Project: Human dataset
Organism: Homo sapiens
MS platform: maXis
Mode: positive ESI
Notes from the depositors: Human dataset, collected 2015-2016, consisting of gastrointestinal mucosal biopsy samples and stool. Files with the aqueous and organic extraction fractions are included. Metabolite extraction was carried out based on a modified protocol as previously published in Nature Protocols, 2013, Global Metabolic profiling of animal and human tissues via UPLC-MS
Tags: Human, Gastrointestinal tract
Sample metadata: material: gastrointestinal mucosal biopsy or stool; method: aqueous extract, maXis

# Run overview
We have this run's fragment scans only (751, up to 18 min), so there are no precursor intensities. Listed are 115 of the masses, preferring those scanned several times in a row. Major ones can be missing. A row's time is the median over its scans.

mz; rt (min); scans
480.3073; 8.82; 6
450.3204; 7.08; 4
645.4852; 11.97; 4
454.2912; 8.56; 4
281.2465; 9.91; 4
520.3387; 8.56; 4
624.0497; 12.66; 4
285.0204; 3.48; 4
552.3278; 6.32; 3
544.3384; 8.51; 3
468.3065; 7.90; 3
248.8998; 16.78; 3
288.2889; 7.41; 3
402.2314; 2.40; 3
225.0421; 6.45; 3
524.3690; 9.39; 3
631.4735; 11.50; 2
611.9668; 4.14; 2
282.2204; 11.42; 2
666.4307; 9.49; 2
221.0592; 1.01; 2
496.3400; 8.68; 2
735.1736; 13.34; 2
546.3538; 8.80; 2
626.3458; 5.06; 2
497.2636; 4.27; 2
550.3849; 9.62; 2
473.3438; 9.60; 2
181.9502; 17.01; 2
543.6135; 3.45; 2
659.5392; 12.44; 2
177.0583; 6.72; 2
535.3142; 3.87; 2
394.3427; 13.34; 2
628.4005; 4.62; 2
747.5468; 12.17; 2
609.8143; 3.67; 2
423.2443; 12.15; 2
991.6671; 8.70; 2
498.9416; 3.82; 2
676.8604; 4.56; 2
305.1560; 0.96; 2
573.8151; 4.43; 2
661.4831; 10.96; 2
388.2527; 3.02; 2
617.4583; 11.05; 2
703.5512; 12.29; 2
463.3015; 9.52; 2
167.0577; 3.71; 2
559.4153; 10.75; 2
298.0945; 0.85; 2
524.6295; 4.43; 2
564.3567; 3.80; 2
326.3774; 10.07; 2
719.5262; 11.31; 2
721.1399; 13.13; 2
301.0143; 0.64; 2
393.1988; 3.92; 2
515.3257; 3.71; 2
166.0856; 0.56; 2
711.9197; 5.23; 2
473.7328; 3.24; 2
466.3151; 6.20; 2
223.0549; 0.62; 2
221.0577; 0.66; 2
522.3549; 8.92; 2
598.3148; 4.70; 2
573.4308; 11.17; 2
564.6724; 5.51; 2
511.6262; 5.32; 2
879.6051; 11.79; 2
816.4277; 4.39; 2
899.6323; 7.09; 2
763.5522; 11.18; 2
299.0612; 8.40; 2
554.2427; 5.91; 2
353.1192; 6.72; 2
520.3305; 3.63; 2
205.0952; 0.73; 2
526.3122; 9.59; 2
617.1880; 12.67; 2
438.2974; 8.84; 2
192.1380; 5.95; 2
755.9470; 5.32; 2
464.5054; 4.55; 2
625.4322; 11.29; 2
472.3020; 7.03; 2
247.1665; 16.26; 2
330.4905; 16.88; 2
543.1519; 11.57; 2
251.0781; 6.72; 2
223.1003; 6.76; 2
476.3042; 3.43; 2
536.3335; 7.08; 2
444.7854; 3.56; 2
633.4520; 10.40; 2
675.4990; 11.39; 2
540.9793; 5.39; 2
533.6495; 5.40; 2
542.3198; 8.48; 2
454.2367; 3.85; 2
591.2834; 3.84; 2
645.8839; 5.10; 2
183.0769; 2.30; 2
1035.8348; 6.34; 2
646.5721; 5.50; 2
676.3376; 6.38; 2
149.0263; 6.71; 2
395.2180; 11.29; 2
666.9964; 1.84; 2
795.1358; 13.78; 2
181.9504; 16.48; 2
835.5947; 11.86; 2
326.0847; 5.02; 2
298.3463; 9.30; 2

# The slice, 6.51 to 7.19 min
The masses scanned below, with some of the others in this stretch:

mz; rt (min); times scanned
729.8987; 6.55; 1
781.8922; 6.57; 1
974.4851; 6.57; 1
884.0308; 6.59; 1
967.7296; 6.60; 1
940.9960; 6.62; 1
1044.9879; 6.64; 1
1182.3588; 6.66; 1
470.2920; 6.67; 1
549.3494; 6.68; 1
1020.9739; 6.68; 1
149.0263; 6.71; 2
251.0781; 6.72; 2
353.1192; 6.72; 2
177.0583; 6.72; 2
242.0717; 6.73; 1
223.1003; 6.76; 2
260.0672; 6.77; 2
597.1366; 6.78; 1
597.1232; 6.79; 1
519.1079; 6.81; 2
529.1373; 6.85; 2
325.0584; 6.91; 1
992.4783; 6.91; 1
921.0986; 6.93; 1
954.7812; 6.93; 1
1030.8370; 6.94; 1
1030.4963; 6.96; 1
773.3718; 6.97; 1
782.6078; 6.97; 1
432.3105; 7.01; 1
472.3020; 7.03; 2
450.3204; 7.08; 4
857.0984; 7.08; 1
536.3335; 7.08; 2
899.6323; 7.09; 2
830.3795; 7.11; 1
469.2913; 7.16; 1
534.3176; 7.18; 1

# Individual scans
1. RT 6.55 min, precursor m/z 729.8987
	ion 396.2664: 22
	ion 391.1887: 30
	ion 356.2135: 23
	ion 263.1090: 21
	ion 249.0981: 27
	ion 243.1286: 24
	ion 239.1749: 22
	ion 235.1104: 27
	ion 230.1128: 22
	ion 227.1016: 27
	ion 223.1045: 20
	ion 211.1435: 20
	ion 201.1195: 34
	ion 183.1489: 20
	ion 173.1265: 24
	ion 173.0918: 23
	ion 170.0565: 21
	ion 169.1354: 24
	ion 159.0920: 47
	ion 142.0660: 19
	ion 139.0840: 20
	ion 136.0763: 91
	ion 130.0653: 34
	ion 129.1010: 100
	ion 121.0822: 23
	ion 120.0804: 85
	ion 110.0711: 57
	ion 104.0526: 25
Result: Low-mass fragments fit 136.0763 C8H10NO+, 130.0653 C9H8N+, 120.0804 C8H10N+. Possible markers: 136.0763 (tyrosine immonium), 130.0653 (indole methylene), 120.0804 (phenylalanine immonium). No confident formula. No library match.

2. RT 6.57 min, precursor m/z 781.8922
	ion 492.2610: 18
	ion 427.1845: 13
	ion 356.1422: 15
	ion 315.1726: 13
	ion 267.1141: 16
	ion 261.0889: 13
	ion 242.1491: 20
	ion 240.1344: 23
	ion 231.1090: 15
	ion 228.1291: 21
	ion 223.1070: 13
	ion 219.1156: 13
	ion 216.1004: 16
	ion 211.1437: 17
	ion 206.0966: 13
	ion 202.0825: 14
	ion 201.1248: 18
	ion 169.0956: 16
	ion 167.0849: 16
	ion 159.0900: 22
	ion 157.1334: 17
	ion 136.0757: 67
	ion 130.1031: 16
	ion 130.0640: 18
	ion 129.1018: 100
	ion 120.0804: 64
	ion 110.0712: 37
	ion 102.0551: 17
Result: Low-mass fragments fit 120.0804 C8H10N+, 102.0551 C4H8NO2+. Possible markers: 120.0804 (phenylalanine immonium). No confident formula. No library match.

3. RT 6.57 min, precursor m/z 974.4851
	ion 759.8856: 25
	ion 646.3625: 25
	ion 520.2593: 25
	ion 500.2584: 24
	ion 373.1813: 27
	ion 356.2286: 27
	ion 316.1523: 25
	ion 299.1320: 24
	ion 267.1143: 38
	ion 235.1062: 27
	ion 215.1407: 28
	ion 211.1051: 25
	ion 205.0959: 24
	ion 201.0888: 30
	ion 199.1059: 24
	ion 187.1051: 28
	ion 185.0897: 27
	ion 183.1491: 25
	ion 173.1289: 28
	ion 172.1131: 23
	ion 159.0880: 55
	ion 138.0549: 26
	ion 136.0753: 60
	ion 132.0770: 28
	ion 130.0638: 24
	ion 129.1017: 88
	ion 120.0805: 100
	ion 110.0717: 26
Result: Best ion formula, uncertain: C51H64N11O9+. (p = 0.52).
Peak assignments: 205.0959: C11H13N2O2+; 183.1491: C10H19N2O+; 173.1289: C8H17N2O2+; 159.0880: C5H11N4O2+; 138.0549: C7H8NO2+; 136.0753: C8H10NO+; 132.0770: C4H10N3O2+; 130.0638: C9H8N+; 120.0805: C8H10N+; 110.0717: C5H8N3+

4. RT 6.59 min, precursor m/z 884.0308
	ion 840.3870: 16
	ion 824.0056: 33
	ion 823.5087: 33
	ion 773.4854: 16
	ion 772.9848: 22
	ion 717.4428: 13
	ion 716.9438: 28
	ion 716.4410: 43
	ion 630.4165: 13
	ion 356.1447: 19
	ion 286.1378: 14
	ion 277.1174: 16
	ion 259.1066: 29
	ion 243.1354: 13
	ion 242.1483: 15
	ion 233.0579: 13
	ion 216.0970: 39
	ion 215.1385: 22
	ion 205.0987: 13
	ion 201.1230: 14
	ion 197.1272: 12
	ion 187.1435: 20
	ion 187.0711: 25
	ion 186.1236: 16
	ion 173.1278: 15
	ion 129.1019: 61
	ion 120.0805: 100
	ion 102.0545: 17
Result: Precursor loses C2H4O2 to 824.0056. Low-mass fragments fit 120.0805 C8H10N+, 102.0545 C4H8NO2+. Possible markers: 120.0805 (phenylalanine immonium). No confident formula. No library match.

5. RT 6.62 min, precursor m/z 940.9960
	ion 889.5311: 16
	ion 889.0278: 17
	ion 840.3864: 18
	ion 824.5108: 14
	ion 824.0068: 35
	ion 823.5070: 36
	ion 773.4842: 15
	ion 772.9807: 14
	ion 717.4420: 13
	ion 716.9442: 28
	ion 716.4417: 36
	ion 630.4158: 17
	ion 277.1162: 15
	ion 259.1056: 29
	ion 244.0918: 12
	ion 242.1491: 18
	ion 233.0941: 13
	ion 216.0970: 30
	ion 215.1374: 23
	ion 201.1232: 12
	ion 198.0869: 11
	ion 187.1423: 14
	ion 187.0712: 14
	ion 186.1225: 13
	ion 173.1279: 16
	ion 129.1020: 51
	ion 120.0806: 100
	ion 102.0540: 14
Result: Low-mass fragments fit 120.0806 C8H10N+, 102.0540 C4H8NO2+. Possible markers: 120.0806 (phenylalanine immonium). No confident formula. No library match.

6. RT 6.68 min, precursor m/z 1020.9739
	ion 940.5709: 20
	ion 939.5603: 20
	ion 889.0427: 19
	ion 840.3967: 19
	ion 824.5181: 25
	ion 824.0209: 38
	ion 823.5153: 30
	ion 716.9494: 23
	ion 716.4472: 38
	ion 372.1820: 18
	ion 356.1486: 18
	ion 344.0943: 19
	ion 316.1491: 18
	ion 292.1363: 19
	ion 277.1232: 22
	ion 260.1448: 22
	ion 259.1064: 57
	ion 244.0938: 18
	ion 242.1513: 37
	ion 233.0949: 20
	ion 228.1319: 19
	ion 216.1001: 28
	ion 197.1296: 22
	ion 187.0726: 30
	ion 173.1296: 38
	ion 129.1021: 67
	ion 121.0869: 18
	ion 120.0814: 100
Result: Low-mass fragments fit 120.0814 C8H10N+. Possible markers: 120.0814 (phenylalanine immonium). No confident formula. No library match.

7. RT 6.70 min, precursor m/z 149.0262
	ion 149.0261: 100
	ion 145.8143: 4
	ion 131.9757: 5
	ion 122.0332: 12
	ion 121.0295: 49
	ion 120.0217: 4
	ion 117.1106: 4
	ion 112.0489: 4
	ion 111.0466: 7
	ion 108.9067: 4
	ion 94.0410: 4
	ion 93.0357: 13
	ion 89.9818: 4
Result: Best ion formula, uncertain: C5H9O3S+. A better scan would help confirm this.

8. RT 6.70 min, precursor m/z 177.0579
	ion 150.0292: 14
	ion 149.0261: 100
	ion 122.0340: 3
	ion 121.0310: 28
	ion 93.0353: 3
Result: Precursor loses C2H4 to 149.0261. Ranked ion formulas (unconfirmed): C7H13O3S+, score 0.68. Under C7H13O3S+: assigned ions: 149.0261 C5H9O3S+, 121.0310 C4H9O2S+. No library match.

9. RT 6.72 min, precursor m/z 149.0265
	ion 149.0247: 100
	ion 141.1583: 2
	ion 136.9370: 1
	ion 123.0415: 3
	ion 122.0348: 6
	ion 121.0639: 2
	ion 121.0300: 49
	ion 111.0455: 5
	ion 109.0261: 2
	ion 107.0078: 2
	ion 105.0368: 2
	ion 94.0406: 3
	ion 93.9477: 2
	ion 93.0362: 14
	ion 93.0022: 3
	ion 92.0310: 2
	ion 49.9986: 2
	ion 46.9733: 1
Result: Ranked ion formulas (unconfirmed): C5H9O3S+, score 0.33. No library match.

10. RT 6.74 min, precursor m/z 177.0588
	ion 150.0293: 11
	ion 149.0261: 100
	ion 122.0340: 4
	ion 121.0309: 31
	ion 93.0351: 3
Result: Ranked ion formulas (unconfirmed): C7H13O3S+, score 0.26. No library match.

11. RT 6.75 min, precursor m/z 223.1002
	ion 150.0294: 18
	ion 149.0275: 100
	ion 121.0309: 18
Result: Ranked ion formulas (unconfirmed): C9H19O4S+, score 0.14. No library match.

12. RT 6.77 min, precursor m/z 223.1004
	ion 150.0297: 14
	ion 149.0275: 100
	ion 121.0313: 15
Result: Ranked ion formulas (unconfirmed): C9H19O4S+, score 0.11. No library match.

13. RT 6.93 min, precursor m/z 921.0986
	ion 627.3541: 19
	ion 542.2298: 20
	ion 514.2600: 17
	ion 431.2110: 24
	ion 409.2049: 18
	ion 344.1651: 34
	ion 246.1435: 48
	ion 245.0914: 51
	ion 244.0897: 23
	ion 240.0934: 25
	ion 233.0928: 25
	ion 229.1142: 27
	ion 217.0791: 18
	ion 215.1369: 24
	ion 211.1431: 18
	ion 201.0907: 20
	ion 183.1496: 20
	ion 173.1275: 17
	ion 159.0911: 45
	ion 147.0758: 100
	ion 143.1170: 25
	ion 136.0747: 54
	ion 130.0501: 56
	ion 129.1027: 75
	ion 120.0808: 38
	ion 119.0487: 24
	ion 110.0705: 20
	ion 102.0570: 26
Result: Low-mass fragments fit 120.0808 C8H10N+. Possible markers: 120.0808 (phenylalanine immonium). No confident formula. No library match.

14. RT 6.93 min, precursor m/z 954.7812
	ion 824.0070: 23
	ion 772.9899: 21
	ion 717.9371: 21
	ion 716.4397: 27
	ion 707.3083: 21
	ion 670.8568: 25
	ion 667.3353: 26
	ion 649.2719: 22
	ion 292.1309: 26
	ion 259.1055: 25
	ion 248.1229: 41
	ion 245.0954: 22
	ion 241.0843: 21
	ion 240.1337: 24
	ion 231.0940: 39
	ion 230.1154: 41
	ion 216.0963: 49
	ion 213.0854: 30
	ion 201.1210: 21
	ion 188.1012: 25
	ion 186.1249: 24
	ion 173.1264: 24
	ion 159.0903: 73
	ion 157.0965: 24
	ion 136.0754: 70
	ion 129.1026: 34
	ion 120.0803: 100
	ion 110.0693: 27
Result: Low-mass fragments fit 120.0803 C8H10N+. Possible markers: 120.0803 (phenylalanine immonium). No confident formula. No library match.

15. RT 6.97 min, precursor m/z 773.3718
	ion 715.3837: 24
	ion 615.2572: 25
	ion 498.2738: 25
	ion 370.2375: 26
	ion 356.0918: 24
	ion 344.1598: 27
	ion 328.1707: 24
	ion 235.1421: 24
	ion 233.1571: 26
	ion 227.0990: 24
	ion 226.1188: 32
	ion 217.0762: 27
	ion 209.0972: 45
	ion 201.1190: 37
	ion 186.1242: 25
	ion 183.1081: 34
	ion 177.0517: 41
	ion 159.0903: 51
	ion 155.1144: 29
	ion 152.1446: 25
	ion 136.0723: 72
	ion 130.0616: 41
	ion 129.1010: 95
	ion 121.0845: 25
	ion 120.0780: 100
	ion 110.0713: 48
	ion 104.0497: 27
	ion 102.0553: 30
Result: Low-mass fragments fit 121.0845 C5H13O3+, 104.0497 C7H6N+, 102.0553 C4H8NO2+. No confident formula. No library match.

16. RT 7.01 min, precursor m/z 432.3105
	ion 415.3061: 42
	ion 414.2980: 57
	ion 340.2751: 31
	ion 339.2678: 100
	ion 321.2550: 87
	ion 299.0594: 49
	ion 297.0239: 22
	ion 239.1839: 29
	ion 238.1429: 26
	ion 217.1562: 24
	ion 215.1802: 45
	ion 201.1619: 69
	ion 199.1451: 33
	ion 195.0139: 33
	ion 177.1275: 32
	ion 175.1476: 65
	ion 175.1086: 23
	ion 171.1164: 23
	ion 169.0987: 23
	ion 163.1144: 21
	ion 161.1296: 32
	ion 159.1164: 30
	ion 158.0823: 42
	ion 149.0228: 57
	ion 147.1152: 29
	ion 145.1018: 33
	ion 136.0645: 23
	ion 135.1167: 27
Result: Likely formula C26H43NO5 ([M+H-H2O]+, ion C26H42NO4+). (p = 0.84). Class: Steroids and steroid derivatives.
Peak assignments: 414.2980: C26H40NO3+ (H2O lost); 339.2678: C24H35O+ (C2H7NO3 lost); 321.2550: C24H33+; 238.1429: C13H20NO3+ (C13H22O lost); 217.1562: C15H21O+; 215.1802: C16H23+; 201.1619: C15H21+; 177.1275: C12H17O+; 175.1476: C13H19+; 171.1164: C13H15+; 159.1164: C12H15+; 149.0228: C8H5O3+; 147.1152: C11H15+; 145.1018: C11H13+; 135.1167: C10H15+
Chance of each structure: CC(CCC(=O)NCC(=O)O)C1CCC2C3CC=C4CC(O)CCC4(C)C3CCC12C as [M+H]+, p=0.09; Glycoursodeoxycholic acid, CC(CCC(=O)NCC(=O)O)C1CCC2C3C(O)CC4CC(O)CCC4(C)C3CCC12C as [M+H-H2O]+, p=0.07; Glycohyodeoxycholic acid, CC(CCC(=O)NCC(=O)O)C1CCC2C3CC(O)C4CC(O)CCC4(C)C3CCC12C as [M+H-H2O]+, p=0.04; not listed, p=0.80

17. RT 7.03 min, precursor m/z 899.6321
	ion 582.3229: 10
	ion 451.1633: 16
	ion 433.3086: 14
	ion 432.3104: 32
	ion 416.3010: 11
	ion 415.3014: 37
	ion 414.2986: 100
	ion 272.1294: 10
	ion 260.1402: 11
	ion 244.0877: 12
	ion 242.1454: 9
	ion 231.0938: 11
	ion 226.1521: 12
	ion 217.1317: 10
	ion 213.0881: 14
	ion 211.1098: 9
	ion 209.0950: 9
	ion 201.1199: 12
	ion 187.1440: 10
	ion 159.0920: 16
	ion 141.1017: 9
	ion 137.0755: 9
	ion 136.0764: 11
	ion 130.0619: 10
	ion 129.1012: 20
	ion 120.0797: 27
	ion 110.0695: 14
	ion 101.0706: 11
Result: Appears at about the same time as scan 16, and the two masses fit one molecule, C26H43NO5, as [M+H-H2O]+ there and [2M+H]+ here. So this ion is probably C52H87N2O10+.
Peak assignments: 582.3229: C30H48NO10+; 433.3086: C30H41O2+; 432.3104: C26H42NO4+; 414.2986: C26H40NO3+; 217.1317: C13H17N2O+; 213.0881: C9H13N2O4+; 211.1098: C15H15O+; 209.0950: C15H13O+; 187.1440: C9H19N2O2+; 159.0920: C10H11N2+; 141.1017: C7H13N2O+; 136.0764: C8H10NO+; 120.0797: C8H10N+; 101.0706: C4H9N2O+

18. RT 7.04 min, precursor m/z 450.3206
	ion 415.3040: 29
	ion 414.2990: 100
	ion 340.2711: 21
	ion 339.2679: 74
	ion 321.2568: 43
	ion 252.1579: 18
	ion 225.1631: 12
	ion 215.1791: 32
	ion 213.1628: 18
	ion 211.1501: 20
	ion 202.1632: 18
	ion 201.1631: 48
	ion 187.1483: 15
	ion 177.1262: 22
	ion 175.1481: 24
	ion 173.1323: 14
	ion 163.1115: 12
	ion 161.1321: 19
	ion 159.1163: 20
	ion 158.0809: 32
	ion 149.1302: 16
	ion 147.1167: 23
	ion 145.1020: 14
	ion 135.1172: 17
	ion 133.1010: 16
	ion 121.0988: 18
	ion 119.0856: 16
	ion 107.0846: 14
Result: [M+H]+ of C26H43NO5; best candidate, uncertain: Glycoursodeoxycholic acid, CC(CCC(=O)NCC(=O)O)C1CCC2C3C(O)CC4CC(O)CCC4(C)C3CCC12C. (p = 0.68). Class: Steroids and steroid derivatives.
Peak assignments: 414.2990: C26H40NO3+ (2 H2O lost); 339.2679: C24H35O+; 321.2568: C24H33+; 252.1579: C14H22NO3+ (C12H22O2 lost); 225.1631: C17H21+; 215.1791: C16H23+; 213.1628: C16H21+; 201.1631: C15H21+; 187.1483: C14H19+; 177.1262: C12H17O+; 175.1481: C13H19+; 173.1323: C13H17+; 163.1115: C11H15O+; 161.1321: C12H17+; 159.1163: C12H15+; 158.0809: C7H12NO3+; 147.1167: C11H15+; 145.1020: C11H13+; 135.1172: C10H15+; 133.1010: C10H13+; 119.0856: C9H11+; 107.0846: C8H11+
Chance of each structure for C26H43NO5 [M+H]+: Glycoursodeoxycholic acid, CC(CCC(=O)NCC(=O)O)C1CCC2C3C(O)CC4CC(O)CCC4(C)C3CCC12C, p=0.68; glycodeoxycholic acid, CC(CCC(=O)NCC(=O)O)C1CCC2C3CCC4CC(O)CCC4(C)C3CC(O)C12C, p=0.03; not listed, p=0.29

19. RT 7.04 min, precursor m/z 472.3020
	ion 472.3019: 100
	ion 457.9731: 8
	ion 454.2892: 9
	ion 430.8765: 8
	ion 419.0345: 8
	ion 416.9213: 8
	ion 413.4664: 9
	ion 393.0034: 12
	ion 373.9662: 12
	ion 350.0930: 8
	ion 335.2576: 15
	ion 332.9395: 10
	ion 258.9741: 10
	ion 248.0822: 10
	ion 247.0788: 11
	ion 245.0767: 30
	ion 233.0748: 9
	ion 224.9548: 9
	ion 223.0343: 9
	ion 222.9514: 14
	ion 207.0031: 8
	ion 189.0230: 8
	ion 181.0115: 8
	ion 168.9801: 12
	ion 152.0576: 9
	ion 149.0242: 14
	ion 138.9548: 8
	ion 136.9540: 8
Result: Elutes with scan 18, and together they fit one molecule, C26H43NO5, as [M+H]+ there and [M+Na]+ here. That would make the ion C26H43NNaO5+.

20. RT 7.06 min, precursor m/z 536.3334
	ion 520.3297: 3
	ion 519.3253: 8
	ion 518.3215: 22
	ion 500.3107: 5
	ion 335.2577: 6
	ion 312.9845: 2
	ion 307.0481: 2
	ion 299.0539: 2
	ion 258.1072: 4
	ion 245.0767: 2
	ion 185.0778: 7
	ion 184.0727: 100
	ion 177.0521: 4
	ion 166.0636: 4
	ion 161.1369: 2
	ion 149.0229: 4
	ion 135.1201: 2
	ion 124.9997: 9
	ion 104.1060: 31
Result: Likely formula C26H50NO8P ([M+H]+, ion C26H51NO8P+). (p = 0.77). Class: Glycerophospholipids.
Peak assignments: 518.3215: C26H49NO7P+ (H2O lost); 500.3107: C26H47NO6P+ (2 H2O lost); 335.2577: C21H35O3+; 258.1072: C8H21NO6P+; 184.0727: C5H15NO4P+; 149.0229: C8H5O3+; 124.9997: C2H6O4P+; 104.1060: C5H14NO+

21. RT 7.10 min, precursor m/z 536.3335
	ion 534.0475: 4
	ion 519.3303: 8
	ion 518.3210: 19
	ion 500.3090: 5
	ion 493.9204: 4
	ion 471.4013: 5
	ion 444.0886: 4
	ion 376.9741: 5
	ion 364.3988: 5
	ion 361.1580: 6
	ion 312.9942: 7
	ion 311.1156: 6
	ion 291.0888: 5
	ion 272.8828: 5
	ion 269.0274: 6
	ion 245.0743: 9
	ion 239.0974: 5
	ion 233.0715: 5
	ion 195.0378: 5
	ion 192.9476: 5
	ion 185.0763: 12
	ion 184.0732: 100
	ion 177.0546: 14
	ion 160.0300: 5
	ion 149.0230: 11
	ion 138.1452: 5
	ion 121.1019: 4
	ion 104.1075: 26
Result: Likely formula C26H50NO8P ([M+H]+, ion C26H51NO8P+). (p = 0.77). Class: Glycerophospholipids.
Peak assignments: 518.3210: C26H49NO7P+ (H2O lost); 500.3090: C26H47NO6P+ (2 H2O lost); 184.0732: C5H15NO4P+; 177.0546: C10H9O3+; 149.0230: C8H5O3+; 121.1019: C9H13+; 104.1075: C5H14NO+

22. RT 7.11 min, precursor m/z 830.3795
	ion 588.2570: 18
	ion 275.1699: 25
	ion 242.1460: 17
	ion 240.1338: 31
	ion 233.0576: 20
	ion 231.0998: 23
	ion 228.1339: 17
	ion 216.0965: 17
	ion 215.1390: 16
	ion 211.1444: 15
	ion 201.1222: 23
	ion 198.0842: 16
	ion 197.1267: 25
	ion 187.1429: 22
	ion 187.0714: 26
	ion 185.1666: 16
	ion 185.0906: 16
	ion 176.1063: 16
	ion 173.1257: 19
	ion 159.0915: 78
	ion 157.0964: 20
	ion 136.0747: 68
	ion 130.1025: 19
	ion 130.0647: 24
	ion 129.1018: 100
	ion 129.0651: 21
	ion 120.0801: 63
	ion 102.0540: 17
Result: Low-mass fragments fit 130.0647 C9H8N+, 120.0801 C8H10N+, 102.0540 C4H8NO2+. Possible markers: 130.0647 (indole methylene), 120.0801 (phenylalanine immonium). No confident formula. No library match.

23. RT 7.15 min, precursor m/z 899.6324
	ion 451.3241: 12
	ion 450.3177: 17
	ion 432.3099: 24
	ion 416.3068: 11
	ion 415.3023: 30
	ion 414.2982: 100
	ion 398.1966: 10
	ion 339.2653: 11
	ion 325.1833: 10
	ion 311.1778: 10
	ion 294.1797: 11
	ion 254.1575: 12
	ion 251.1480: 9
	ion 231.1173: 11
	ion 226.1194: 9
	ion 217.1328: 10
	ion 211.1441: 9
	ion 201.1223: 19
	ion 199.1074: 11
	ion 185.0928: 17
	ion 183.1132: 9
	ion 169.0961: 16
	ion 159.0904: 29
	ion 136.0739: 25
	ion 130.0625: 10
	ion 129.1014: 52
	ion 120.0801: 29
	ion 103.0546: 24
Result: Appears at about the same time as scan 18, and together they fit one molecule, C26H43NO5, as [M+H]+ there and [2M+H]+ here. The ion is then C52H87N2O10+.
Peak assignments: 451.3241: C23H47O8+; 432.3099: C26H42NO4+; 414.2982: C26H40NO3+; 398.1966: C23H28NO5+; 325.1833: C14H29O8+; 254.1575: C10H24NO6+; 251.1480: C11H23O6+; 231.1173: C18H15+; 217.1328: C13H17N2O+; 211.1441: C11H19N2O2+; 201.1223: C9H17N2O3+; 199.1074: C9H15N2O3+; 185.0928: C8H13N2O3+; 183.1132: C9H15N2O2+; 169.0961: C8H13N2O2+; 159.0904: C10H11N2+; 136.0739: C8H10NO+; 120.0801: C8H10N+; 103.0546: C8H7+

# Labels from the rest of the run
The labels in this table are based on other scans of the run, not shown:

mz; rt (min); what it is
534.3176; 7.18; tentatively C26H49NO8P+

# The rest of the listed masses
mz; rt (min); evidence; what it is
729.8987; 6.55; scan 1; no label
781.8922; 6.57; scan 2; no label
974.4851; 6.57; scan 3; tentatively C51H64N11O9+
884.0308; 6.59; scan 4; no label
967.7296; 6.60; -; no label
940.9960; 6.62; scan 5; no label
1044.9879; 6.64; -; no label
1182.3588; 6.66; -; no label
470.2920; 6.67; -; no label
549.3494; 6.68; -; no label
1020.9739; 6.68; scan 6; no label
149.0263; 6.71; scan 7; tentatively C5H9O3S+
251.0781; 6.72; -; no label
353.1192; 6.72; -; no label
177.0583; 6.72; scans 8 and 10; no label
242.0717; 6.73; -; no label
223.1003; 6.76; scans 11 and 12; no label
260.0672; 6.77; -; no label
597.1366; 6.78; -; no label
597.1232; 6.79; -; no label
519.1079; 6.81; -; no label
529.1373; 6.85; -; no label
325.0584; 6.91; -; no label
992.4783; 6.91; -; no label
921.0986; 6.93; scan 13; no label
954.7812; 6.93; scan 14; no label
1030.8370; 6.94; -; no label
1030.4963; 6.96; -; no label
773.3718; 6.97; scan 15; no label
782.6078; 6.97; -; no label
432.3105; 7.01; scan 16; probably C26H43NO5 [M+H-H2O]+
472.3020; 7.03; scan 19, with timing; probably [M+Na]+ of the molecule that gives 450.3204 (tentatively Glycoursodeoxycholic acid)
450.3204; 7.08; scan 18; tentatively Glycoursodeoxycholic acid, C26H43NO5 [M+H]+
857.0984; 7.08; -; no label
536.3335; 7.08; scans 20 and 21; probably C26H50NO8P [M+H]+
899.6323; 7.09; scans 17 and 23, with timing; probably [2M+H]+ of the molecule that gives 450.3204 (tentatively Glycoursodeoxycholic acid)
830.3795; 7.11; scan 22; no label
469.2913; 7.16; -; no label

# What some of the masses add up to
- At 7.08 min, 3 masses probably come from one molecule, tentatively Glycoursodeoxycholic acid (C26H43NO5): 450.3204 [M+H]+, 472.3020 [M+Na]+ and 899.6323 [2M+H]+.